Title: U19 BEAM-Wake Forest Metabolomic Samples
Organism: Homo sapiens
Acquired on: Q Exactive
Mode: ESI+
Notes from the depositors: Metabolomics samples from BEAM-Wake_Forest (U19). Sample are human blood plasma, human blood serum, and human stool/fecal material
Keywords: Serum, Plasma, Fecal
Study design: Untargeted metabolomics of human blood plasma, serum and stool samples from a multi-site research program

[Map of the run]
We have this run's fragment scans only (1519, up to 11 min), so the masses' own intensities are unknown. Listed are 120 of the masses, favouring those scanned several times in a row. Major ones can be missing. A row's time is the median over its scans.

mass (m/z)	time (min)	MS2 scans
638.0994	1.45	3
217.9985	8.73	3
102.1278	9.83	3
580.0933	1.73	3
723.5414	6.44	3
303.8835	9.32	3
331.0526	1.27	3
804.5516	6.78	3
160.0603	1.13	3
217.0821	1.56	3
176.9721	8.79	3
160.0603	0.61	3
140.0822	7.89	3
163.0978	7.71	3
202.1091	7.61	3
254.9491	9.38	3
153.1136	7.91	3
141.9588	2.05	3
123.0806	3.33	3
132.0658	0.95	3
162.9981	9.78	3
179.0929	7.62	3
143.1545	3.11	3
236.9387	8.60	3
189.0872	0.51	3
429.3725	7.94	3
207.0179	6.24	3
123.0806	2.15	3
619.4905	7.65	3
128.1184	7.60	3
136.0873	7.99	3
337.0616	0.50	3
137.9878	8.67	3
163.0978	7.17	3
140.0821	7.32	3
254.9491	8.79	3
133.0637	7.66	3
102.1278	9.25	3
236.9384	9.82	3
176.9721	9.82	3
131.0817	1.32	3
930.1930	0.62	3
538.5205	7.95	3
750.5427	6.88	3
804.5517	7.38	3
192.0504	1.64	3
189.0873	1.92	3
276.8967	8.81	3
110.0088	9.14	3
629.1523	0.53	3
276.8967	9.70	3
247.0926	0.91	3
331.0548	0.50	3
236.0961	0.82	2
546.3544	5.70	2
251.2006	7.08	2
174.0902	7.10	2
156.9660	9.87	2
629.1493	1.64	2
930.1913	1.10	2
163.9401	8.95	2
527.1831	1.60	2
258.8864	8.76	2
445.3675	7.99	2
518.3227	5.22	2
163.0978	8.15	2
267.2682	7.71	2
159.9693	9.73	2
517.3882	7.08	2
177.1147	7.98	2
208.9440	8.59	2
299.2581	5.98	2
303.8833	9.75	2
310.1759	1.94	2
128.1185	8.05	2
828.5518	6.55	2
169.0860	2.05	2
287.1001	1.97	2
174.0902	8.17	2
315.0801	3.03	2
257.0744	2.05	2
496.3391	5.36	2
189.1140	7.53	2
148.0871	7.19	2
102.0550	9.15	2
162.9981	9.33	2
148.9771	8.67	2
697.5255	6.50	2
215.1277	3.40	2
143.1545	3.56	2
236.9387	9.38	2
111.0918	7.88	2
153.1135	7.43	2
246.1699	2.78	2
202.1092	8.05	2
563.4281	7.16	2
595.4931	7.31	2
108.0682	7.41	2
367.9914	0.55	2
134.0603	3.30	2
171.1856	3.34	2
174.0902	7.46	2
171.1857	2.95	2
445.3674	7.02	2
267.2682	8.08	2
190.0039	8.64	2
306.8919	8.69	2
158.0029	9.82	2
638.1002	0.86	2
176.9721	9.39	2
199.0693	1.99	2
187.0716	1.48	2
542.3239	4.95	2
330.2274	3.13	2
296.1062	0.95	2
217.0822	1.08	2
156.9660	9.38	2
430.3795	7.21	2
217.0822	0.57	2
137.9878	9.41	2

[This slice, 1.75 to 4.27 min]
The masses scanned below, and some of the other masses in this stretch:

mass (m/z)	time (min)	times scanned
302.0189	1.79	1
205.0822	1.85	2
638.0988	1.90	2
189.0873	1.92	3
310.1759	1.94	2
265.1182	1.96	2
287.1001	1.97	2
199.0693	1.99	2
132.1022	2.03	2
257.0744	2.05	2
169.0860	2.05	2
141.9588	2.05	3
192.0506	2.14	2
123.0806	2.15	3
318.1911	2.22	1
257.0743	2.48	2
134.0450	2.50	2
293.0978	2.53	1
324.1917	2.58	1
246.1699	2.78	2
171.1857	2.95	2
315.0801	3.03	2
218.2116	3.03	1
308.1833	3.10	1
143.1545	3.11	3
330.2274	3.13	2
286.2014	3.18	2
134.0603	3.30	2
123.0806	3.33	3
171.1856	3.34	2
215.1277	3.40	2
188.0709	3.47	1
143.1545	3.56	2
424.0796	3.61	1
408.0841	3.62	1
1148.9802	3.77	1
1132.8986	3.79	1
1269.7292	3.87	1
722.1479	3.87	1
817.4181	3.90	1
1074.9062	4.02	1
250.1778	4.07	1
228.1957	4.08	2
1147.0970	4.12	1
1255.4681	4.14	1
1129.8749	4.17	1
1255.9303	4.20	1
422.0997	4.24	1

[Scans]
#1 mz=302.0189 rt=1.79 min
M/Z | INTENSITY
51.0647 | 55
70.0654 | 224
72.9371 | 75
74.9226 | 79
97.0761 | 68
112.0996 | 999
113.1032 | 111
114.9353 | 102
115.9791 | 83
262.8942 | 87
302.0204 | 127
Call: Fragments with one fitting formula: 97.0761 C5H9N2+, 70.0654 C4H8N+. Possible markers: 70.0654 (proline immonium).

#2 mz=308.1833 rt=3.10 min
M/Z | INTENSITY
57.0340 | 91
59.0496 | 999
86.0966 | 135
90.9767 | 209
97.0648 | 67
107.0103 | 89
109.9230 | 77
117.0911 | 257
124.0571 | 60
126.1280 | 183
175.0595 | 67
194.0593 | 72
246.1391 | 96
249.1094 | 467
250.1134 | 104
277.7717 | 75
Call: Composition C15H27NNaO4+; not identified further. Likely class: Fatty Acyls. This ion alone may not settle the call.
Peak formulas, by exact mass:
m/z 57.0340 C3H5O+
m/z 59.0496 C3H7O+
m/z 86.0966 C5H12N+
m/z 97.0648 C6H9O+
m/z 107.0103 C4H4NaO2+
m/z 117.0911 C6H13O2+
m/z 126.1280 C8H16N+
m/z 249.1094 C12H18NaO4+ loss of C3H9N

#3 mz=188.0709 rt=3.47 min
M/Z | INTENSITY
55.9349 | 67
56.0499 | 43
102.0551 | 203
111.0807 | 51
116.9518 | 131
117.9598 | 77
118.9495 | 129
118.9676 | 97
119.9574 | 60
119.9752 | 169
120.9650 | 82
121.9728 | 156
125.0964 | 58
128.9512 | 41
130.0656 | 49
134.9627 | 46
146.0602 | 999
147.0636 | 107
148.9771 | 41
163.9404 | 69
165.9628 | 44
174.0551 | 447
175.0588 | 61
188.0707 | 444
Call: Composition C11H10NO2+; not identified further.
Peak formulas, by exact mass:
m/z 56.0499 C3H6N+
m/z 130.0656 C9H8N+ loss of C2H2O2
m/z 146.0602 C9H8NO+ loss of C2H2O
m/z 174.0551 C10H8NO2+ loss of CH2
m/z 188.0707 precursor

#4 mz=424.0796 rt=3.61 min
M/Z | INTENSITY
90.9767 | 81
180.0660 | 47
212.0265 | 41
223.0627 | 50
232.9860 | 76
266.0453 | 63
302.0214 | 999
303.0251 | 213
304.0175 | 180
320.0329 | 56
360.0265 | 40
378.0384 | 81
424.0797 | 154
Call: Tentatively CCOC(=O)c1c(COCC(=O)O)nc(CO)c(C(=O)O)c1-c1ccccc1Cl or a related isomer (C19H18ClNO8, [M+H]+). Likely class: Benzene and substituted derivatives.
Peak formulas, by exact mass:
m/z 180.0660 C9H10NO3+
m/z 212.0265 C13H7ClN+
m/z 302.0214 C15H9ClNO4+
m/z 320.0329 C15H11ClNO5+
m/z 360.0265 C17H11ClNO6+
m/z 378.0384 C17H13ClNO7+ loss of C2H6O
m/z 424.0797 precursor
Ranked candidates for C19H18ClNO8 [M+H]+:
CCOC(=O)c1c(COCC(=O)O)nc(CO)c(C(=O)O)c1-c1ccccc1Cl, p=0.27
CCOC(=O)c1c(COCC(=O)O)nc(C)c(C(=O)O)c1-c1c(O)cccc1Cl (in silico), p=0.04
something else, p=0.69

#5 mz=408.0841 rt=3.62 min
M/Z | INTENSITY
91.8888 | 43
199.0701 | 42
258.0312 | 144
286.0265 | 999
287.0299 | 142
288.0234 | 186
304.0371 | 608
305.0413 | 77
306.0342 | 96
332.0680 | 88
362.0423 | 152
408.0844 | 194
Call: Tentatively CCOC(=O)c1c(COCC(=O)O)nc(C)c(C(=O)O)c1-c1ccccc1Cl (C19H18ClNO7, [M+H]+). Likely class: Benzene and substituted derivatives.
Peak formulas, by exact mass:
m/z 258.0312 C14H9ClNO2+
m/z 286.0265 C15H9ClNO3+
m/z 304.0371 C15H11ClNO4+
m/z 332.0680 C17H15ClNO4+ loss of C2H4O3
m/z 362.0423 C17H13ClNO6+ loss of C2H6O
m/z 408.0844 precursor
Ranked candidates for C19H18ClNO7 [M+H]+:
CCOC(=O)c1c(COCC(=O)O)nc(C)c(C(=O)O)c1-c1ccccc1Cl, p=0.68
CCOC(=O)c1c(C)nc(CO)c(C(=O)OCC(=O)O)c1-c1ccccc1Cl (in silico), p=0.03
something else, p=0.29

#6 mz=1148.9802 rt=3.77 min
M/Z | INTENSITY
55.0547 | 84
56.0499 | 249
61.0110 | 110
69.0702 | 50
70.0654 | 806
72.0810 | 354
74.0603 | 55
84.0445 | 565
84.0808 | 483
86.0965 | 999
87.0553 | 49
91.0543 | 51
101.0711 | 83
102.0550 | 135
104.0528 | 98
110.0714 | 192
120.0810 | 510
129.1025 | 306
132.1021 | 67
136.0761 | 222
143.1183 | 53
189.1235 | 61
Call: Fragments with one fitting formula: 143.1183 C7H15N2O+, 136.0761 C8H10NO+, 132.1021 C6H14NO2+, 129.1025 C6H13N2O+, 120.0810 C8H10N+, 110.0714 C5H8N3+, 102.0550 C4H8NO2+, 101.0711 C4H9N2O+, 91.0543 C7H7+, 86.0965 C5H12N+, 84.0808 C5H10N+, 84.0445 C4H6NO+, 74.0603 C3H8NO+, 72.0810 C4H10N+, 70.0654 C4H8N+, 56.0499 C3H6N+, 55.0547 C4H7+. Possible markers: 136.0761 (tyrosine immonium), 120.0810 (phenylalanine immonium), 110.0714 (histidine immonium).

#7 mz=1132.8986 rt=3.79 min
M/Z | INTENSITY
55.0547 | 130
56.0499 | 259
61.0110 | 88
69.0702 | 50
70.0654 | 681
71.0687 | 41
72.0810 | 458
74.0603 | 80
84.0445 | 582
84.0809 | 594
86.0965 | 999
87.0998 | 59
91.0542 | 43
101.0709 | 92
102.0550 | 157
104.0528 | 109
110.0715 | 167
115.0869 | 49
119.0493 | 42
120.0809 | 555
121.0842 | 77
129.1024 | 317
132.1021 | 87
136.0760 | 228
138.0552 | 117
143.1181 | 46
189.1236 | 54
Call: Fragments with one fitting formula: 138.0552 C7H8NO2+, 136.0760 C8H10NO+, 132.1021 C6H14NO2+, 129.1024 C6H13N2O+, 120.0809 C8H10N+, 110.0715 C5H8N3+, 102.0550 C4H8NO2+, 101.0709 C4H9N2O+, 86.0965 C5H12N+, 84.0809 C5H10N+, 84.0445 C4H6NO+, 74.0603 C3H8NO+, 72.0810 C4H10N+, 70.0654 C4H8N+, 56.0499 C3H6N+, 55.0547 C4H7+. Possible markers: 136.0760 (tyrosine immonium), 120.0809 (phenylalanine immonium), 110.0715 (histidine immonium).

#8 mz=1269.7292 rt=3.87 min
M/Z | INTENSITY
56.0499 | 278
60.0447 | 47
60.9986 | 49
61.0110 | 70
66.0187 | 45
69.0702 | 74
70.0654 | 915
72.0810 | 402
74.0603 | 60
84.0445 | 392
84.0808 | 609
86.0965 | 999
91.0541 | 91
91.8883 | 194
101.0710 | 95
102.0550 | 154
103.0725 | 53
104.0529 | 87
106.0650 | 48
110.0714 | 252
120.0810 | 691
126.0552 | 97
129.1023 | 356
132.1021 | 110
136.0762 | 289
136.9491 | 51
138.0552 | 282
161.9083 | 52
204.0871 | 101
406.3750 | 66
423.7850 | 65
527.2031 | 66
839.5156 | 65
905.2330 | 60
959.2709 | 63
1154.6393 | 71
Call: Fragments with one fitting formula: 138.0552 C7H8NO2+, 136.0762 C8H10NO+, 132.1021 C6H14NO2+, 129.1023 C6H13N2O+, 126.0552 C6H8NO2+, 120.0810 C8H10N+, 110.0714 C5H8N3+, 102.0550 C4H8NO2+, 101.0710 C4H9N2O+, 91.0541 C7H7+, 86.0965 C5H12N+, 84.0808 C5H10N+, 84.0445 C4H6NO+, 74.0603 C3H8NO+, 72.0810 C4H10N+, 70.0654 C4H8N+, 69.0702 C5H9+, 56.0499 C3H6N+. Possible markers: 136.0762 (tyrosine immonium), 120.0810 (phenylalanine immonium), 110.0714 (histidine immonium).

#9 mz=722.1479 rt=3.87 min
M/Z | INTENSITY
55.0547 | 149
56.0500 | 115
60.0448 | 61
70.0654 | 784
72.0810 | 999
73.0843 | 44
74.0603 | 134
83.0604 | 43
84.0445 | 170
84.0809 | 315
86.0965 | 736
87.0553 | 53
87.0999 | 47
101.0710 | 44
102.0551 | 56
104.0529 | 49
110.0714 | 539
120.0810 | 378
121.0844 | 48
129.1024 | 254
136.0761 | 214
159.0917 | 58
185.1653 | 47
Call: Ranked ion formulas (unconfirmed): C21H32N5O23+ 0.17. Fragments with one fitting formula: 159.0917 C10H11N2+, 136.0761 C8H10NO+, 129.1024 C6H13N2O+, 120.0810 C8H10N+, 110.0714 C5H8N3+, 102.0551 C4H8NO2+, 87.0553 C3H7N2O+, 86.0965 C5H12N+, 84.0809 C5H10N+, 84.0445 C4H6NO+, 74.0603 C3H8NO+, 72.0810 C4H10N+, 70.0654 C4H8N+, 60.0448 C2H6NO+, 56.0500 C3H6N+, 55.0547 C4H7+. Possible markers: 136.0761 (tyrosine immonium), 120.0810 (phenylalanine immonium), 110.0714 (histidine immonium).

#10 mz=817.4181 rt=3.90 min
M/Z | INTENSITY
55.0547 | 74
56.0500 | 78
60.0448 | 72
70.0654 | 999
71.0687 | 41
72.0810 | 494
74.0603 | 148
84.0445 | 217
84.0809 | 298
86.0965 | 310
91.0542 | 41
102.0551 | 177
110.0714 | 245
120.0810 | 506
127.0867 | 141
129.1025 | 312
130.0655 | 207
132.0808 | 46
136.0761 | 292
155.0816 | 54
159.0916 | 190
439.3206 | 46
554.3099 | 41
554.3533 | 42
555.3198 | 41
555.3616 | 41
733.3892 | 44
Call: Fragments with one fitting formula: 159.0916 C10H11N2+, 155.0816 C7H11N2O2+, 136.0761 C8H10NO+, 130.0655 C9H8N+, 129.1025 C6H13N2O+, 127.0867 C6H11N2O+, 120.0810 C8H10N+, 110.0714 C5H8N3+, 102.0551 C4H8NO2+, 86.0965 C5H12N+, 84.0809 C5H10N+, 84.0445 C4H6NO+, 74.0603 C3H8NO+, 72.0810 C4H10N+, 70.0654 C4H8N+, 60.0448 C2H6NO+, 56.0500 C3H6N+, 55.0547 C4H7+. Possible markers: 159.0916 (tryptophan immonium), 136.0761 (tyrosine immonium), 130.0655 (indole methylene).

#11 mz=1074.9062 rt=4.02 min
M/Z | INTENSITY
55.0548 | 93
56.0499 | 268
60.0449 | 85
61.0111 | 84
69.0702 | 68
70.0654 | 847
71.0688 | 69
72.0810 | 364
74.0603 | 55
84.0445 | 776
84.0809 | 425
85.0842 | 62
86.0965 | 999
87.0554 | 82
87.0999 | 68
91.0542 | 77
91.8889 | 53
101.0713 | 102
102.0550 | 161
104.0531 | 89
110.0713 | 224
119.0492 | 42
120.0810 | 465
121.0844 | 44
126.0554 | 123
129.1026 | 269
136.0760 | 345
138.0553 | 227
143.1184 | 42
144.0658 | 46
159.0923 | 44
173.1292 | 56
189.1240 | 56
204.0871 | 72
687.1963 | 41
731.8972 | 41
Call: Fragments with one fitting formula: 138.0553 C7H8NO2+, 136.0760 C8H10NO+, 129.1026 C6H13N2O+, 126.0554 C6H8NO2+, 120.0810 C8H10N+, 110.0713 C5H8N3+, 102.0550 C4H8NO2+, 101.0713 C4H9N2O+, 91.0542 C7H7+, 87.0554 C3H7N2O+, 86.0965 C5H12N+, 84.0809 C5H10N+, 84.0445 C4H6NO+, 74.0603 C3H8NO+, 72.0810 C4H10N+, 70.0654 C4H8N+, 69.0702 C5H9+, 60.0449 C2H6NO+, 56.0499 C3H6N+, 55.0548 C4H7+. Possible markers: 136.0760 (tyrosine immonium), 120.0810 (phenylalanine immonium), 110.0713 (histidine immonium).

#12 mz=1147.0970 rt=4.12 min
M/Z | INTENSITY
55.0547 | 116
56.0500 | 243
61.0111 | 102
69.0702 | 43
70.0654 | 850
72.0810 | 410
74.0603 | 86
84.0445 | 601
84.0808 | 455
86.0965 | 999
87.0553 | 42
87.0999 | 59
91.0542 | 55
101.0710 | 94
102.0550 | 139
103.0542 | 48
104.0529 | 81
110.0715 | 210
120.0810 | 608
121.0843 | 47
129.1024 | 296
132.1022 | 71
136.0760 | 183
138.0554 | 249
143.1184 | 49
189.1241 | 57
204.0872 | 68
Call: Fragments with one fitting formula: 138.0554 C7H8NO2+, 136.0760 C8H10NO+, 132.1022 C6H14NO2+, 129.1024 C6H13N2O+, 120.0810 C8H10N+, 110.0715 C5H8N3+, 102.0550 C4H8NO2+, 101.0710 C4H9N2O+, 91.0542 C7H7+, 86.0965 C5H12N+, 84.0808 C5H10N+, 84.0445 C4H6NO+, 74.0603 C3H8NO+, 72.0810 C4H10N+, 70.0654 C4H8N+, 56.0500 C3H6N+, 55.0547 C4H7+. Possible markers: 136.0760 (tyrosine immonium), 120.0810 (phenylalanine immonium), 110.0715 (histidine immonium).

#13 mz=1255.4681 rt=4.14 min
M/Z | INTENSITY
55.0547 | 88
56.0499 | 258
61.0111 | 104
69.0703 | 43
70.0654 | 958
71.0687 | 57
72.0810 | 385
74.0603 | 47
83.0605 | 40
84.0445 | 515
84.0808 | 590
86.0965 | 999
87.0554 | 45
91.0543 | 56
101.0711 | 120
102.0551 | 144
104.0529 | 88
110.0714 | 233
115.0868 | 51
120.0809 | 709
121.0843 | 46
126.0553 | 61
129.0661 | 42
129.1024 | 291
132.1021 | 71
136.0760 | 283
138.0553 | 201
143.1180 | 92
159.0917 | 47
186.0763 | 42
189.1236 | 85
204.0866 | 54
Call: Fragments with one fitting formula: 143.1180 C7H15N2O+, 138.0553 C7H8NO2+, 136.0760 C8H10NO+, 132.1021 C6H14NO2+, 129.1024 C6H13N2O+, 126.0553 C6H8NO2+, 120.0809 C8H10N+, 115.0868 C5H11N2O+, 110.0714 C5H8N3+, 102.0551 C4H8NO2+, 101.0711 C4H9N2O+, 91.0543 C7H7+, 86.0965 C5H12N+, 84.0808 C5H10N+, 84.0445 C4H6NO+, 72.0810 C4H10N+, 70.0654 C4H8N+, 56.0499 C3H6N+, 55.0547 C4H7+. Possible markers: 136.0760 (tyrosine immonium), 120.0809 (phenylalanine immonium), 110.0714 (histidine immonium).

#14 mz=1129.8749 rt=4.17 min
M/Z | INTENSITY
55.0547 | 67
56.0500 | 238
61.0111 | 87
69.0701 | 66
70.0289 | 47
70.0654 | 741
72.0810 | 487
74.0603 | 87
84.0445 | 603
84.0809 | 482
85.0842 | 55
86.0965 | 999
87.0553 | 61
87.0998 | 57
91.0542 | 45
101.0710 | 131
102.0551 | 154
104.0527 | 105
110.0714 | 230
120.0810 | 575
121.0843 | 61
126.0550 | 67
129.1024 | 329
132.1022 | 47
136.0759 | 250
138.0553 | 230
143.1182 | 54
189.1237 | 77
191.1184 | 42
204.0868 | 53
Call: Fragments with one fitting formula: 143.1182 C7H15N2O+, 138.0553 C7H8NO2+, 136.0759 C8H10NO+, 129.1024 C6H13N2O+, 126.0550 C6H8NO2+, 120.0810 C8H10N+, 110.0714 C5H8N3+, 102.0551 C4H8NO2+, 101.0710 C4H9N2O+, 87.0553 C3H7N2O+, 86.0965 C5H12N+, 84.0809 C5H10N+, 84.0445 C4H6NO+, 74.0603 C3H8NO+, 72.0810 C4H10N+, 70.0654 C4H8N+, 69.0701 C5H9+, 56.0500 C3H6N+, 55.0547 C4H7+. Possible markers: 136.0759 (tyrosine immonium), 120.0810 (phenylalanine immonium), 110.0714 (histidine immonium).

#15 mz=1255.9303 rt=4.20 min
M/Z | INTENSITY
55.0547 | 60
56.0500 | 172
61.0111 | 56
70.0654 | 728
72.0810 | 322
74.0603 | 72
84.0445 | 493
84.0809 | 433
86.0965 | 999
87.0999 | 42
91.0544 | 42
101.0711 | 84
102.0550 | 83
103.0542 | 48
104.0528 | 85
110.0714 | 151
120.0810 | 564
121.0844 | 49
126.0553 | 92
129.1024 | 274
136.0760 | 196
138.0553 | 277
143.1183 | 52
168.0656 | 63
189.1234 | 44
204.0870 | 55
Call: Fragments with one fitting formula: 168.0656 C8H10NO3+, 143.1183 C7H15N2O+, 138.0553 C7H8NO2+, 136.0760 C8H10NO+, 129.1024 C6H13N2O+, 126.0553 C6H8NO2+, 120.0810 C8H10N+, 110.0714 C5H8N3+, 102.0550 C4H8NO2+, 101.0711 C4H9N2O+, 86.0965 C5H12N+, 84.0809 C5H10N+, 84.0445 C4H6NO+, 74.0603 C3H8NO+, 72.0810 C4H10N+, 70.0654 C4H8N+, 56.0500 C3H6N+, 55.0547 C4H7+. Possible markers: 136.0760 (tyrosine immonium), 120.0810 (phenylalanine immonium), 110.0714 (histidine immonium).

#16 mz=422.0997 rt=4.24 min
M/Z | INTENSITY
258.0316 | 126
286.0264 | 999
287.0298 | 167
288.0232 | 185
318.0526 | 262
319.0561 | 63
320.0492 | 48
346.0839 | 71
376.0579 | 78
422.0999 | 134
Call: C20H20ClNO7, seen as [M+H]+; assigned to O-Des[2-aminoethyl]-O-carboxymethyl dehydroamlodipine, CCOC(=O)c1c(COCC(=O)O)nc(C)c(C(=O)OC)c1-c1ccccc1Cl. Likely class: Benzene and substituted derivatives.
Peak formulas, by exact mass:
m/z 258.0316 C14H9ClNO2+
m/z 286.0264 C15H9ClNO3+
m/z 318.0526 C16H13ClNO4+
m/z 346.0839 C18H17ClNO4+ from *Cc1nc(C)c(C(=O)OC)c(-c2ccccc2Cl)c1C(=O)OCC
m/z 376.0579 C18H15ClNO6+ loss of C2H6O
m/z 422.0999 precursor
Ranked candidates for C20H20ClNO7 [M+H]+:
O-Des[2-aminoethyl]-O-carboxymethyl dehydroamlodipine, CCOC(=O)c1c(COCC(=O)O)nc(C)c(C(=O)OC)c1-c1ccccc1Cl, p=0.92
something else, p=0.08

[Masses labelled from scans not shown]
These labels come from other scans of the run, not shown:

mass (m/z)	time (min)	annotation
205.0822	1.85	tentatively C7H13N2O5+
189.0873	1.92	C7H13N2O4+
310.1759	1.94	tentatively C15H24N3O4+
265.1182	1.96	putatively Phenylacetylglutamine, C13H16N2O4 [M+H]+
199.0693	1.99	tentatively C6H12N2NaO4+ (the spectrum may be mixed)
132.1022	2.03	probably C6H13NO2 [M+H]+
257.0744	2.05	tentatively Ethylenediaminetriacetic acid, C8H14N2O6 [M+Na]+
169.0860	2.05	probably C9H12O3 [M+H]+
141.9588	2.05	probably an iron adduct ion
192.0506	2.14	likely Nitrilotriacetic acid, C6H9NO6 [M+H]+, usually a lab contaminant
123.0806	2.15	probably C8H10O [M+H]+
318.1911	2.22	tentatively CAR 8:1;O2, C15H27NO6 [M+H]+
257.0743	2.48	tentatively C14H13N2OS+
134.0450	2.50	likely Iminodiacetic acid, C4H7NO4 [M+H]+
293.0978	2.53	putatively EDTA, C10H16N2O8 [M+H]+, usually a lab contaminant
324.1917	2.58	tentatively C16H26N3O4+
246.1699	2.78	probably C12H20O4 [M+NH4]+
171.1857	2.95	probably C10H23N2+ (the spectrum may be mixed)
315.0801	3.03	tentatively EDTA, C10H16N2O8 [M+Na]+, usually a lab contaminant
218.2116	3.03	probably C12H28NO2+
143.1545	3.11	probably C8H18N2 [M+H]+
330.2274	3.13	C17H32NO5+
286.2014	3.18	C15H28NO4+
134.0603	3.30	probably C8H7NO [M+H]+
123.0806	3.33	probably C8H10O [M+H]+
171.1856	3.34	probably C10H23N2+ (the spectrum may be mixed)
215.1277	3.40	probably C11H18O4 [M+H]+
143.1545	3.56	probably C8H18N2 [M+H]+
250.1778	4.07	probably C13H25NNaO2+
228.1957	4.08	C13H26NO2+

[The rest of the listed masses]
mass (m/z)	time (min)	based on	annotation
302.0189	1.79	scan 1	not assigned
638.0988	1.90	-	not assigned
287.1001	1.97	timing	probably [M+Na]+ of the molecule that gives 265.1182 (putatively Phenylacetylglutamine)
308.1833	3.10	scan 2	probably C15H27NNaO4+
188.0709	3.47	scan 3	C11H10NO2+
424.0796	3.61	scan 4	tentatively CCOC(=O)c1c(COCC(=O)O)nc(CO)c(C(=O)O)c1-c1ccccc1Cl or an isomer, C19H18ClNO8 [M+H]+
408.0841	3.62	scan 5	tentatively CCOC(=O)c1c(COCC(=O)O)nc(C)c(C(=O)O)c1-c1ccccc1Cl, C19H18ClNO7 [M+H]+
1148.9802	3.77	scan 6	not assigned
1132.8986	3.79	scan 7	not assigned
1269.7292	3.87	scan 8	not assigned
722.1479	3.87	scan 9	not assigned
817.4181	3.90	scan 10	not assigned
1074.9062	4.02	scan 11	not assigned
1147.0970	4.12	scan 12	not assigned
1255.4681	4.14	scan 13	not assigned
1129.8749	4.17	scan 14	not assigned
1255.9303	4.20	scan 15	not assigned
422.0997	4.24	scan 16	O-Des[2-aminoethyl]-O-carboxymethyl dehydroamlodipine, C20H20ClNO7 [M+H]+

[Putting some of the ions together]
- At 1.96 min, 2 masses probably come from one molecule, putatively Phenylacetylglutamine (C13H16N2O4): 265.1182 [M+H]+ and 287.1001 [M+Na]+.